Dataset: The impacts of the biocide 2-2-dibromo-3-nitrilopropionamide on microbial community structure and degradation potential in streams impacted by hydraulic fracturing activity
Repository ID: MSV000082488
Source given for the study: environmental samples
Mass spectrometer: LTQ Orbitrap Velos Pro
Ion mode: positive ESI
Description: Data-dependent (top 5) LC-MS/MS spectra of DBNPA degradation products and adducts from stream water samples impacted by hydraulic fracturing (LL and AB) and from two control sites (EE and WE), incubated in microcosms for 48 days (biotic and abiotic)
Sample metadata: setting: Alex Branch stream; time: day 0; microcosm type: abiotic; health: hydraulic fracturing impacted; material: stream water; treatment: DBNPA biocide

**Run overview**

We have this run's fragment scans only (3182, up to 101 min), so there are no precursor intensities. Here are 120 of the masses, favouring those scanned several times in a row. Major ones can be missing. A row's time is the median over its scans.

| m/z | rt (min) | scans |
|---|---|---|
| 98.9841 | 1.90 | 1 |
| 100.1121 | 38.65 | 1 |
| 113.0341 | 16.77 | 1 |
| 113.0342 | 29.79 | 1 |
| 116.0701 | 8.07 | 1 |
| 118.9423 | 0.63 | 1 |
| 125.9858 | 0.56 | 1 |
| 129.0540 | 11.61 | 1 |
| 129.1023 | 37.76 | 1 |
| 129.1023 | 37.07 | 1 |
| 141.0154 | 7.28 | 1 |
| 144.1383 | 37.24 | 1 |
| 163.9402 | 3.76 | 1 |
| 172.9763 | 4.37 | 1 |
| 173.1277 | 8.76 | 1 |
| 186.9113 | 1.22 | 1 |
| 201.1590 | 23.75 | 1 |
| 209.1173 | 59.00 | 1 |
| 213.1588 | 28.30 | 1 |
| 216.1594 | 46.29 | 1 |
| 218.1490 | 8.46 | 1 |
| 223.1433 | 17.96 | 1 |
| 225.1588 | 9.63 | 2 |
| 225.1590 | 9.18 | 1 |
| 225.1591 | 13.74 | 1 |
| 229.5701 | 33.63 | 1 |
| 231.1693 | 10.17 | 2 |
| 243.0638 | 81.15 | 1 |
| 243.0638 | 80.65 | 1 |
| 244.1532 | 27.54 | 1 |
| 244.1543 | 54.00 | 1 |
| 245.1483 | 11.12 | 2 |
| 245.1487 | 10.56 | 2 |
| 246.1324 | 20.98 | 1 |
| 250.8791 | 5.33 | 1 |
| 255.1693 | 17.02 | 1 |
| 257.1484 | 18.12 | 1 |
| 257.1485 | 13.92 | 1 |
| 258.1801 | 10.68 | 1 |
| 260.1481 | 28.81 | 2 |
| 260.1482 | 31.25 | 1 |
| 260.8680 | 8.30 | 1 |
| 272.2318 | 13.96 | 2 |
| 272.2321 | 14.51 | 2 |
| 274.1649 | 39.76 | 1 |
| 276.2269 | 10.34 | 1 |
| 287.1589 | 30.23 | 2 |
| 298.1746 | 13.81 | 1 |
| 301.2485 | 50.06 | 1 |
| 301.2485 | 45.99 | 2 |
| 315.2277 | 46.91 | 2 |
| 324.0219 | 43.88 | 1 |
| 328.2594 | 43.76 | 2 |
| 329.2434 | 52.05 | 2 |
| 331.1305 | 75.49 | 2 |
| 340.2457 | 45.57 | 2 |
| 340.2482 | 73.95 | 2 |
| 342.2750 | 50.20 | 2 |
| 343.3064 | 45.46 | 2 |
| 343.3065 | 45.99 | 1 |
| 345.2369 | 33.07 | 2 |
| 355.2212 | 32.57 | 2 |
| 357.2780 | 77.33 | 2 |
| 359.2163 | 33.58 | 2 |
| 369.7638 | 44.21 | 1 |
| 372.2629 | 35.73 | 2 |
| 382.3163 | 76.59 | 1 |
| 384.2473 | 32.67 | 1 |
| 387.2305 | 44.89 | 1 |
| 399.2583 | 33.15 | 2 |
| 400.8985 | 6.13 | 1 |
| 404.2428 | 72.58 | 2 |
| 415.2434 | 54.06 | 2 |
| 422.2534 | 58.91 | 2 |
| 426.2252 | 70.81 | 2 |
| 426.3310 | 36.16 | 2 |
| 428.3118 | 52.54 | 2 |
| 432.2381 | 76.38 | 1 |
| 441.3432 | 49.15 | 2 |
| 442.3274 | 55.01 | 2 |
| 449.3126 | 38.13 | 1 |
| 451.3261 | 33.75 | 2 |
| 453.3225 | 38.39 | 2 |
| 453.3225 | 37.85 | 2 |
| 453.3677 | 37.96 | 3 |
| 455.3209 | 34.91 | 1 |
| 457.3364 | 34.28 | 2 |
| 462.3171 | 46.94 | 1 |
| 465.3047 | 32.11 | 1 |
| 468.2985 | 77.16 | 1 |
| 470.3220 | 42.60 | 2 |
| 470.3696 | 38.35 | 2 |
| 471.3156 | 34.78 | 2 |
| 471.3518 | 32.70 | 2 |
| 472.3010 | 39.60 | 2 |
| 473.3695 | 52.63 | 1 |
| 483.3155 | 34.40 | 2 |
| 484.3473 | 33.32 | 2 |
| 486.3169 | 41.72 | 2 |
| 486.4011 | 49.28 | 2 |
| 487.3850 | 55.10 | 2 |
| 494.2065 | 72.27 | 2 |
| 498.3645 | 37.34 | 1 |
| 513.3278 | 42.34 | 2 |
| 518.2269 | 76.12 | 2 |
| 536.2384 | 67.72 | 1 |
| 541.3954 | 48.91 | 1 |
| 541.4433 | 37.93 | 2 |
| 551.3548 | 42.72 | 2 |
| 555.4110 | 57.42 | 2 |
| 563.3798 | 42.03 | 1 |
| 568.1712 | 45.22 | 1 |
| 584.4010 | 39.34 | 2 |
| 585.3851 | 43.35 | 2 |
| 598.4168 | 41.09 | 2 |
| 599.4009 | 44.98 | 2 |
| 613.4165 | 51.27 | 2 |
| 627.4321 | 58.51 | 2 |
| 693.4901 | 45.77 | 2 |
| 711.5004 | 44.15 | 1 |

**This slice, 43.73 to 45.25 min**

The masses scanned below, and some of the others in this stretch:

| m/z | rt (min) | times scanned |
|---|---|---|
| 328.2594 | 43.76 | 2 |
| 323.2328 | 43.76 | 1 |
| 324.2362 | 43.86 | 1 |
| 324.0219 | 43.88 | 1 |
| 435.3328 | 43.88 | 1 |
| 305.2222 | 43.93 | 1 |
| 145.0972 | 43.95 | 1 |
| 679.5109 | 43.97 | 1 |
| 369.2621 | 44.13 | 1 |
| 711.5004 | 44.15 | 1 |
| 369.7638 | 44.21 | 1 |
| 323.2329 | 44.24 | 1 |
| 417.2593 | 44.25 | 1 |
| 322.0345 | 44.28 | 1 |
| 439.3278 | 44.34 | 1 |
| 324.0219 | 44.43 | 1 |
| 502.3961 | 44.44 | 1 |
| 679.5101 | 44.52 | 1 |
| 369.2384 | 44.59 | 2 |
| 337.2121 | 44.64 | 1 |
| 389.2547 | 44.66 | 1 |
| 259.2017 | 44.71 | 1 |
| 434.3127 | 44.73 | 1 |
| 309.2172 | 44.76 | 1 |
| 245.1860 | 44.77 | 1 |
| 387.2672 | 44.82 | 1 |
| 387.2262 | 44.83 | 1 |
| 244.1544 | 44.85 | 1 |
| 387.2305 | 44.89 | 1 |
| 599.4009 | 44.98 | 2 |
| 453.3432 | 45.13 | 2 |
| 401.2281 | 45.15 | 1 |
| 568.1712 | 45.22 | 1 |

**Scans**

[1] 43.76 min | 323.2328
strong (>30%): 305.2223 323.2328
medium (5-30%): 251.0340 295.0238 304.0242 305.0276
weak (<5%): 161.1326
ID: Best ion formula, uncertain: C18H31N2O3+. Confidence 0.54.
Peak formulas, by exact mass:
  m/z 323.2328 C18H31N2O3+ (precursor)
  m/z 305.2223 C18H29N2O2+ (loss of H2O)

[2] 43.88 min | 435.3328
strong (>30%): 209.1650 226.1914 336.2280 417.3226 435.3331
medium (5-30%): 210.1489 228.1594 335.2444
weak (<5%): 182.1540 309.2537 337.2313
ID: Precursor loses H2O to 417.3226. Formula candidates: C24H43N4O3+, score 0.89. Top candidate: [M+H]+ of C24H42N4O3. If C24H43N4O3+: fragments: 417.3226 C24H41N4O2+, 336.2280 C18H30N3O3+, 335.2444 C18H31N4O2+, 228.1594 C12H22NO3+, 226.1914 C12H24N3O+, 210.1489 C12H20NO2+, 209.1650 C12H21N2O+. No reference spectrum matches.

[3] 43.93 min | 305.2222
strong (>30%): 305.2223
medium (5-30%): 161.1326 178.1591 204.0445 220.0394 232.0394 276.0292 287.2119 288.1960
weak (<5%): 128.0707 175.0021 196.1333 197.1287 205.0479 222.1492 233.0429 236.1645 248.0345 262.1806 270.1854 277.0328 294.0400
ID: C18H29N2O2+; most likely C18H28N2O2 as [M+H]+. No structure assigned.

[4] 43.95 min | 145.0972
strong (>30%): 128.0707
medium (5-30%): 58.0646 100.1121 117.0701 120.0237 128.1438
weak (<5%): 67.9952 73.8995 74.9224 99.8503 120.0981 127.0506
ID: Tentatively Adipamide, NC(=O)CCCCC(N)=O (C6H12N2O2, [M+H]+). Confidence 0.63.
Peak formulas, by exact mass:
  m/z 128.0707 C6H10NO2+ (loss of NH3)
  m/z 58.0646 C3H8N+ (loss of C3H5NO2)
Chance of each structure for C6H12N2O2 [M+H]+:
  Adipamide, NC(=O)CCCCC(N)=O (63%)
  other (37%)

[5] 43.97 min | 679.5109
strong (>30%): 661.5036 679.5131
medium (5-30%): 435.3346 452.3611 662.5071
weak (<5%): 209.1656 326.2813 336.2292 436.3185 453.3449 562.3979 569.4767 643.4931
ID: Tentatively O=C1CCCCC(=O)NCCCCCCNC(=O)CCCCC(=O)NCCCCCCNC(=O)CCCCC(=O)NCCCCCCN1 (C36H66N6O6, [M+H]+). Confidence 0.63.
Peak formulas, by exact mass:
  m/z 679.5131 C36H67N6O6+ (precursor)
  m/z 661.5036 C36H65N6O5+ (loss of H2O)
  m/z 643.4931 C36H63N6O4+ (loss of 2 H2O)
  m/z 562.3979 C30H52N5O5+
  m/z 453.3449 C24H45N4O4+
  m/z 452.3611 C24H46N5O3+
  m/z 436.3185 C24H42N3O4+
  m/z 435.3346 C24H43N4O3+
  m/z 336.2292 C18H30N3O3+
  m/z 326.2813 C18H36N3O2+
Chance of each structure for C36H66N6O6 [M+H]+:
  O=C1CCCCC(=O)NCCCCCCNC(=O)CCCCC(=O)NCCCCCCNC(=O)CCCCC(=O)NCCCCCCN1 (63%)
  other (37%)

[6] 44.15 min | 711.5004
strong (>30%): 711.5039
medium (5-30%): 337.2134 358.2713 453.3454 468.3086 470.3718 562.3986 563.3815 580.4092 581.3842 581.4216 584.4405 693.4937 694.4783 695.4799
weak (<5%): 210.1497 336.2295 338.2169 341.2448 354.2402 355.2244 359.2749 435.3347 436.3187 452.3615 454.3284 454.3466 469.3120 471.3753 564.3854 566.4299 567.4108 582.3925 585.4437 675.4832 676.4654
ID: C36H67N6O8+; most likely C36H66N6O8 as [M+H]+. No structure assigned. Confidence 0.83.
Peak formulas, by exact mass:
  m/z 711.5039 C36H67N6O8+ (precursor)
  m/z 694.4783 C36H64N5O8+ (loss of NH3)
  m/z 693.4937 C36H65N6O7+ (loss of H2O)
  m/z 676.4654 C36H62N5O7+ (loss of H2O + NH3)
  m/z 675.4832 C36H63N6O6+ (loss of 2 H2O)
  m/z 582.3925 C34H52N3O5+
  m/z 581.4216 C26H57N6O8+
  m/z 581.3842 C34H51N3O5+•
  m/z 468.3086 C24H42N3O6+
  m/z 454.3284 C24H44N3O5+
  m/z 453.3454 C24H45N4O4+
  m/z 452.3615 C24H46N5O3+
  m/z 436.3187 C24H42N3O4+
  m/z 435.3347 C24H43N4O3+
  m/z 358.2713 C18H36N3O4+
  m/z 210.1497 C12H20NO2+

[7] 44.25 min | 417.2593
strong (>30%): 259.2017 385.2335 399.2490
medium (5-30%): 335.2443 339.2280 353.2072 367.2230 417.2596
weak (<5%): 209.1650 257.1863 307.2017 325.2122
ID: Best ion formula, uncertain: C20H37N2O7+. Confidence 0.54.
Peak formulas, by exact mass:
  m/z 417.2596 C20H37N2O7+ (precursor)
  m/z 399.2490 C20H35N2O6+ (loss of H2O)
  m/z 385.2335 C19H33N2O6+ (loss of CH4O)
  m/z 367.2230 C19H31N2O5+
  m/z 353.2072 C18H29N2O5+
  m/z 339.2280 C18H31N2O4+ (loss of C2H6O3)
  m/z 335.2443 C17H35O6+ (loss of C3H2N2O)
  m/z 307.2017 C17H27N2O3+
  m/z 259.2017 C13H27N2O3+
  m/z 209.1650 C12H21N2O+

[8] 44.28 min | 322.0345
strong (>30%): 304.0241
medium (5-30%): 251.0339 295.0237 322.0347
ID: Precursor loses H2O to 304.0241. Formula candidates: C9H12N3O8S+, score 0.26; C12H13NNaO6S+, score 0.11. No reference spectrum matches.

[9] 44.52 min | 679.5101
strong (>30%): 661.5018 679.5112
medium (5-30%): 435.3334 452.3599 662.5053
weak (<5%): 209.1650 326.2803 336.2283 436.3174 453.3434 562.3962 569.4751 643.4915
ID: Tentatively O=C1CCCCC(=O)NCCCCCCNC(=O)CCCCC(=O)NCCCCCCNC(=O)CCCCC(=O)NCCCCCCN1 (C36H66N6O6, [M+H]+). Confidence 0.63.
Peak formulas, by exact mass:
  m/z 679.5112 C36H67N6O6+ (precursor)
  m/z 661.5018 C36H65N6O5+ (loss of H2O)
  m/z 643.4915 C36H63N6O4+ (loss of 2 H2O)
  m/z 562.3962 C30H52N5O5+
  m/z 453.3434 C24H45N4O4+
  m/z 452.3599 C24H46N5O3+
  m/z 436.3174 C24H42N3O4+
  m/z 435.3334 C24H43N4O3+
  m/z 336.2283 C18H30N3O3+
  m/z 326.2803 C18H36N3O2+
Chance of each structure for C36H66N6O6 [M+H]+:
  O=C1CCCCC(=O)NCCCCCCNC(=O)CCCCC(=O)NCCCCCCNC(=O)CCCCC(=O)NCCCCCCN1 (63%)
  other (37%)

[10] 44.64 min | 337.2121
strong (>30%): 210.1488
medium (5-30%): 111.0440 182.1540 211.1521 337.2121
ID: C18H29N2O4+; most likely C18H28N2O4 as [M+H]+. No structure assigned. Confidence 0.74.
Peak formulas, by exact mass:
  m/z 337.2121 C18H29N2O4+ (precursor)
  m/z 210.1488 C12H20NO2+
  m/z 182.1540 C11H20NO+
  m/z 111.0440 C6H7O2+

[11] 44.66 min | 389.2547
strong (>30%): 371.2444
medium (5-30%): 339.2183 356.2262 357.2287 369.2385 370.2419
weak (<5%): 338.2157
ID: Best ion formula, uncertain: C19H35N2O6+. What was isolated is the M+2 isotope of that ion.

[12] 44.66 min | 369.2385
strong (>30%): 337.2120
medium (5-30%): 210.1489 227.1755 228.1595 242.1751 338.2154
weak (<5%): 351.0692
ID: C19H33N2O5+; most likely C19H32N2O5 as [M+H]+. No structure assigned. Confidence 0.74.
Peak formulas, by exact mass:
  m/z 337.2120 C18H29N2O4+ (loss of CH4O)
  m/z 242.1751 C13H24NO3+
  m/z 228.1595 C12H22NO3+
  m/z 227.1755 C12H23N2O2+
  m/z 210.1489 C12H20NO2+

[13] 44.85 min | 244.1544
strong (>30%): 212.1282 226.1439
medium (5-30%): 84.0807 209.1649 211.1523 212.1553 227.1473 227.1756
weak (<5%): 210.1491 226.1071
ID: Best ion formula, uncertain: C12H22NO4+. Confidence 0.74.
Peak formulas, by exact mass:
  m/z 226.1439 C12H20NO3+ (loss of H2O)
  m/z 212.1282 C11H18NO3+ (loss of CH4O)
  m/z 84.0807 C5H10N+

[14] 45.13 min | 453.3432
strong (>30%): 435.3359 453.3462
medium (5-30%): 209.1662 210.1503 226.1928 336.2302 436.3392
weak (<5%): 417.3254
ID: Tentatively O=C1CCCCC(=O)NCCCCCCNC(=O)CCCCC(=O)NCCCCCCN1 (C24H44N4O4, [M+H]+). Confidence 0.65. Class: Lactams.
Peak formulas, by exact mass:
  m/z 453.3462 C24H45N4O4+ (precursor)
  m/z 435.3359 C24H43N4O3+ (loss of H2O)
  m/z 210.1503 C12H20NO2+
  m/z 209.1662 C12H21N2O+
Chance of each structure for C24H44N4O4 [M+H]+:
  O=C1CCCCC(=O)NCCCCCCNC(=O)CCCCC(=O)NCCCCCCN1 (65%)
  O=C1CCCCCNC(=O)CCCCCNC(=O)CCCCCNC(=O)CCCCCN1 (8%)
  other (27%)

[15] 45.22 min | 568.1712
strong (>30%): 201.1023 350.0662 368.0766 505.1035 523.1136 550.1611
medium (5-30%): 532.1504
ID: Precursor loses H2O to 550.1611, C2H7N to 523.1136. Formula candidates: C31H26N3O8+, score 0.24. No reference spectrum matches.

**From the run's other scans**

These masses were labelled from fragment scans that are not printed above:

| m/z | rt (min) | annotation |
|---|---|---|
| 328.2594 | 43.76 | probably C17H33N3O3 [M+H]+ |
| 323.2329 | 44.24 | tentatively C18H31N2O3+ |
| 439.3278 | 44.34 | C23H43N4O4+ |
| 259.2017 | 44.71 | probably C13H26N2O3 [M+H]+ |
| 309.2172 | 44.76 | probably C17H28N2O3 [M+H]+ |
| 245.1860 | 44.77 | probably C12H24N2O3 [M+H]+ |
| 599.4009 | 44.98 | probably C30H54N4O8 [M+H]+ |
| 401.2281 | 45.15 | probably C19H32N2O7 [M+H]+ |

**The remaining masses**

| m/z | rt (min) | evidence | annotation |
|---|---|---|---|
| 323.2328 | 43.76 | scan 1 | tentatively C18H31N2O3+ |
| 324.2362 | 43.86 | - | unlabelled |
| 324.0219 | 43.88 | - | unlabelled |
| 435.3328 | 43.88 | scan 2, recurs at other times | unlabelled (perhaps background, or a peak's tail) |
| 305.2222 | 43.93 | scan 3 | probably C18H28N2O2 [M+H]+ |
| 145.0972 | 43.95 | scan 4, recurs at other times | tentatively Adipamide, C6H12N2O2 [M+H]+ (perhaps background, or a peak's tail) |
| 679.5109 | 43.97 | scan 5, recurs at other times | tentatively O=C1CCCCC(=O)NCCCCCCNC(=O)CCCCC(=O)NCCCCCCNC(=O)CCCCC(=O)NCCCCCCN1, C36H66N6O6 [M+H]+, usually a lab contaminant (perhaps background, or a peak's tail) |
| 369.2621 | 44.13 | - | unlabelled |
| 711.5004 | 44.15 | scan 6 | probably C36H66N6O8 [M+H]+ |
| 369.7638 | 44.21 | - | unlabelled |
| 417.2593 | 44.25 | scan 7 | tentatively C20H37N2O7+ |
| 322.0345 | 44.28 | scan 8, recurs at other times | unlabelled (perhaps background, or a peak's tail) |
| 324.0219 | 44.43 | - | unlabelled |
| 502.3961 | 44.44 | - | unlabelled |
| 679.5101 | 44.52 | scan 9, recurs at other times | tentatively O=C1CCCCC(=O)NCCCCCCNC(=O)CCCCC(=O)NCCCCCCNC(=O)CCCCC(=O)NCCCCCCN1, C36H66N6O6 [M+H]+, usually a lab contaminant (perhaps background, or a peak's tail) |
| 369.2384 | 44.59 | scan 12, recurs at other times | probably C19H32N2O5 [M+H]+ (perhaps background, or a peak's tail) |
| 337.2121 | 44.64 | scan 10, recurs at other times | probably C18H28N2O4 [M+H]+ (perhaps background, or a peak's tail) |
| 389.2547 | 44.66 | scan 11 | perhaps an isotope peak of C19H35N2O6+ |
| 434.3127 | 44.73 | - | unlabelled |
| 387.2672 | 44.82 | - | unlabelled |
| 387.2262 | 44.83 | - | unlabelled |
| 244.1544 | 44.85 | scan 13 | tentatively C12H22NO4+ |
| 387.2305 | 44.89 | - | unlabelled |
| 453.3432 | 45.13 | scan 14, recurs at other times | tentatively O=C1CCCCC(=O)NCCCCCCNC(=O)CCCCC(=O)NCCCCCCN1, C24H44N4O4 [M+H]+, usually a lab contaminant (perhaps background, or a peak's tail) |
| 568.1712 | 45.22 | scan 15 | unlabelled |